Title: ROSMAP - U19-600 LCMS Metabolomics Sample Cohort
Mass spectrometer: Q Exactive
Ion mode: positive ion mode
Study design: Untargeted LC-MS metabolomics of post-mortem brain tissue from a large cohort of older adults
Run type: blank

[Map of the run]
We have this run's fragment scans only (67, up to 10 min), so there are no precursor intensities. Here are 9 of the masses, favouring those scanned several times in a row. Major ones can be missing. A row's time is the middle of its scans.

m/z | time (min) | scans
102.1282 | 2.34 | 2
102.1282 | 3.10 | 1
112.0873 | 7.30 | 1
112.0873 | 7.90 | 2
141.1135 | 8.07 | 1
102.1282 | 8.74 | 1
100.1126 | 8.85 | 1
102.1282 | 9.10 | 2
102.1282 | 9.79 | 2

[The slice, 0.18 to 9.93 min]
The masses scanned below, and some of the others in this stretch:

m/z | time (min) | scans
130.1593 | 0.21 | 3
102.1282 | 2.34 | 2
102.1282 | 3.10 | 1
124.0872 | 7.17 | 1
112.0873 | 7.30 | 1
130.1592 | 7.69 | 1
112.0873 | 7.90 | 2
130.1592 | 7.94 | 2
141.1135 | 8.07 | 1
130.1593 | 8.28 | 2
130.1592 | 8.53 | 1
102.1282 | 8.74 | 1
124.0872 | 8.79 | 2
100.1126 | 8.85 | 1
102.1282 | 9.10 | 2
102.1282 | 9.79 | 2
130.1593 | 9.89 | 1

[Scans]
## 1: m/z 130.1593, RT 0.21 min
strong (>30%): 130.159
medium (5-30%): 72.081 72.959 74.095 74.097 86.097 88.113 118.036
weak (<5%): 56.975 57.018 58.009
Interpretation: Ion formula C8H20N+; adduct and structure open. Class: Organonitrogen compounds.
Peak formulas, by exact mass: 130.159: C8H20N+ (precursor); 88.113: C5H14N+ loss of C3H6; 86.097: C5H12N+ loss of C3H8; 74.097: C4H12N+ loss of C4H8; 72.081: C4H10N+ loss of C4H10

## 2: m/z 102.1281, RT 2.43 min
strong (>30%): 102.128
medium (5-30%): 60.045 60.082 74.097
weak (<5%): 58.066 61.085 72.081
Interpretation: Ion formula probably C6H16N+. Class: Organonitrogen compounds.
Peak formulas, by exact mass: 102.128: C6H16N+ (precursor); 74.097: C4H12N+ loss of C2H4; 72.081: C4H10N+ loss of C2H6; 60.082: C3H10N+ loss of C3H6; 58.066: C3H8N+ loss of C3H8

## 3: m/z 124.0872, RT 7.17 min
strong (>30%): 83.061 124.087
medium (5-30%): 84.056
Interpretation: Ion formula C6H10N3+; adduct and structure open.
Peak formulas, by exact mass: 124.087: C6H10N3+ (precursor); 84.056: C3H6N3+ loss of C3H4; 83.061: C4H7N2+ loss of C2H3N

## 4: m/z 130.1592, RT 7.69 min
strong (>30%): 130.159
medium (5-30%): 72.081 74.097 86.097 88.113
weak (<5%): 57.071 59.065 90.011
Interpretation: Ion formula C8H20N+; adduct and structure open. Class: Organonitrogen compounds.
Peak formulas, by exact mass: 130.159: C8H20N+ (precursor); 88.113: C5H14N+ loss of C3H6; 86.097: C5H12N+ loss of C3H8; 74.097: C4H12N+ loss of C4H8; 72.081: C4H10N+ loss of C4H10; 57.071: C4H9+ loss of C4H11N

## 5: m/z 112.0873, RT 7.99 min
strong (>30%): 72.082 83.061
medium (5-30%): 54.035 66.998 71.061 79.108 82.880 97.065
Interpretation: Likely formula C5H9N3 ([M+H]+, ion C5H10N3+).
Structure candidates for C5H9N3 [M+H]+, most likely first: Histamine, NCCc1c[nH]cn1: 0.07; 2,6-dimethyl-1,4-dihydro-1,3,5-triazine, CC1=NCN=C(C)N1: 0.07; none of these: 0.86
Peak formulas, by exact mass: 83.061: C4H7N2+ loss of CH3N; 72.082: C4H10N+ loss of CN2; 71.061: C3H7N2+ loss of C2H3N; 54.035: C3H4N+ loss of C2H6N2

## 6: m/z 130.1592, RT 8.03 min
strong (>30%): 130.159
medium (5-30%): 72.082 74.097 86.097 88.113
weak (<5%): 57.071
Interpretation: Ion formula C8H20N+; adduct and structure open. Class: Organonitrogen compounds.
Peak formulas, by exact mass: 130.159: C8H20N+ (precursor); 88.113: C5H14N+ loss of C3H6; 86.097: C5H12N+ loss of C3H8; 74.097: C4H12N+ loss of C4H8; 72.082: C4H10N+ loss of C4H10; 57.071: C4H9+ loss of C4H11N

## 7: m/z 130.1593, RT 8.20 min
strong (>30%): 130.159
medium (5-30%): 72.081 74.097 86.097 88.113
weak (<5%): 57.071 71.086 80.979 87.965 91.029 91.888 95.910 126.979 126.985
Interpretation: Ion formula C8H20N+; adduct and structure open. Class: Organonitrogen compounds.
Peak formulas, by exact mass: 130.159: C8H20N+ (precursor); 88.113: C5H14N+ loss of C3H6; 86.097: C5H12N+ loss of C3H8; 74.097: C4H12N+ loss of C4H8; 72.081: C4H10N+ loss of C4H10; 71.086: C5H11+ loss of C3H9N; 57.071: C4H9+ loss of C4H11N

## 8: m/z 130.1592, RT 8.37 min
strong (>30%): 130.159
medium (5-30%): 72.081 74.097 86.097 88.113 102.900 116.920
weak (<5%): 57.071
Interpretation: Ion formula C8H20N+; adduct and structure open. Class: Organonitrogen compounds.
Peak formulas, by exact mass: 130.159: C8H20N+ (precursor); 88.113: C5H14N+ loss of C3H6; 86.097: C5H12N+ loss of C3H8; 74.097: C4H12N+ loss of C4H8; 72.081: C4H10N+ loss of C4H10; 57.071: C4H9+ loss of C4H11N

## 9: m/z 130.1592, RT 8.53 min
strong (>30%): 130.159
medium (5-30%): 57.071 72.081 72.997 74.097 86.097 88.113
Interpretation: Ion formula C8H20N+; adduct and structure open. Class: Organonitrogen compounds.
Peak formulas, by exact mass: 130.159: C8H20N+ (precursor); 88.113: C5H14N+ loss of C3H6; 86.097: C5H12N+ loss of C3H8; 74.097: C4H12N+ loss of C4H8; 72.081: C4H10N+ loss of C4H10; 57.071: C4H9+ loss of C4H11N

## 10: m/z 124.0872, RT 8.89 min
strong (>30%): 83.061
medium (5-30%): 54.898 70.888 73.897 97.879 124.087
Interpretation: Ion formula C6H10N3+; adduct and structure open.
Peak formulas, by exact mass: 124.087: C6H10N3+ (precursor); 83.061: C4H7N2+ loss of C2H3N

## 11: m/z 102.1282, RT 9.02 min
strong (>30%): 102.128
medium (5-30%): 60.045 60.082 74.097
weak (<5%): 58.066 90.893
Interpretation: Ion formula probably C6H16N+.
Peak formulas, by exact mass: 102.128: C6H16N+ (precursor); 74.097: C4H12N+ loss of C2H4; 60.082: C3H10N+ loss of C3H6; 58.066: C3H8N+ loss of C3H8

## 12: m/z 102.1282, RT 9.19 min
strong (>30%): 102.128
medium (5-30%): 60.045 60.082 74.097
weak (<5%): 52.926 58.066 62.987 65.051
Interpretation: Ion formula probably C6H16N+. Class: Organonitrogen compounds.
Peak formulas, by exact mass: 102.128: C6H16N+ (precursor); 74.097: C4H12N+ loss of C2H4; 60.082: C3H10N+ loss of C3H6; 58.066: C3H8N+ loss of C3H8

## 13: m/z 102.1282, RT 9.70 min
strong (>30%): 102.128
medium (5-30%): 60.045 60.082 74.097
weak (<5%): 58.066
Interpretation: Ion formula probably C6H16N+. Class: Organonitrogen compounds.
Peak formulas, by exact mass: 102.128: C6H16N+ (precursor); 74.097: C4H12N+ loss of C2H4; 60.082: C3H10N+ loss of C3H6; 58.066: C3H8N+ loss of C3H8

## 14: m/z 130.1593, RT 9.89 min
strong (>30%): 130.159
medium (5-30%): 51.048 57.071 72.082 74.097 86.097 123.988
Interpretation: Ion formula C8H20N+; adduct and structure open.
Peak formulas, by exact mass: 130.159: C8H20N+ (precursor); 86.097: C5H12N+ loss of C3H8; 74.097: C4H12N+ loss of C4H8; 72.082: C4H10N+ loss of C4H10; 57.071: C4H9+ loss of C4H11N

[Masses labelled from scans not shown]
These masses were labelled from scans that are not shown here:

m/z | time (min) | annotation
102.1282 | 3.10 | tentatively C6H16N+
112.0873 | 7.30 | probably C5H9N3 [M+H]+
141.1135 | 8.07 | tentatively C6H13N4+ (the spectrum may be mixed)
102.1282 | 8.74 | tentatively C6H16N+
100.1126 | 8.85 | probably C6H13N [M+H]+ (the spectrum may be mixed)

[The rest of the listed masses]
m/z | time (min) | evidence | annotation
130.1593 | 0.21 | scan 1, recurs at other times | C8H20N+ (perhaps background, or a peak's tail)
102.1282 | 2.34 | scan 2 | tentatively C6H16N+
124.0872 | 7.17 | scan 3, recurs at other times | C6H10N3+ (perhaps background, or a peak's tail)
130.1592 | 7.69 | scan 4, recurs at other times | C8H20N+ (perhaps background, or a peak's tail)
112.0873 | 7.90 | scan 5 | probably C5H9N3 [M+H]+
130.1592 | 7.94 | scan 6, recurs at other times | C8H20N+ (perhaps background, or a peak's tail)
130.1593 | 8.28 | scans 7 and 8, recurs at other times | C8H20N+ (perhaps background, or a peak's tail)
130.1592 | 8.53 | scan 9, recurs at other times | C8H20N+ (perhaps background, or a peak's tail)
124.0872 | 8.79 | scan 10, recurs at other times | C6H10N3+ (perhaps background, or a peak's tail)
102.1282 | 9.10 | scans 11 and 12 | tentatively C6H16N+
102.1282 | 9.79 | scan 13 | tentatively C6H16N+
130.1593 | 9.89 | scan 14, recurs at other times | C8H20N+ (perhaps background, or a peak's tail)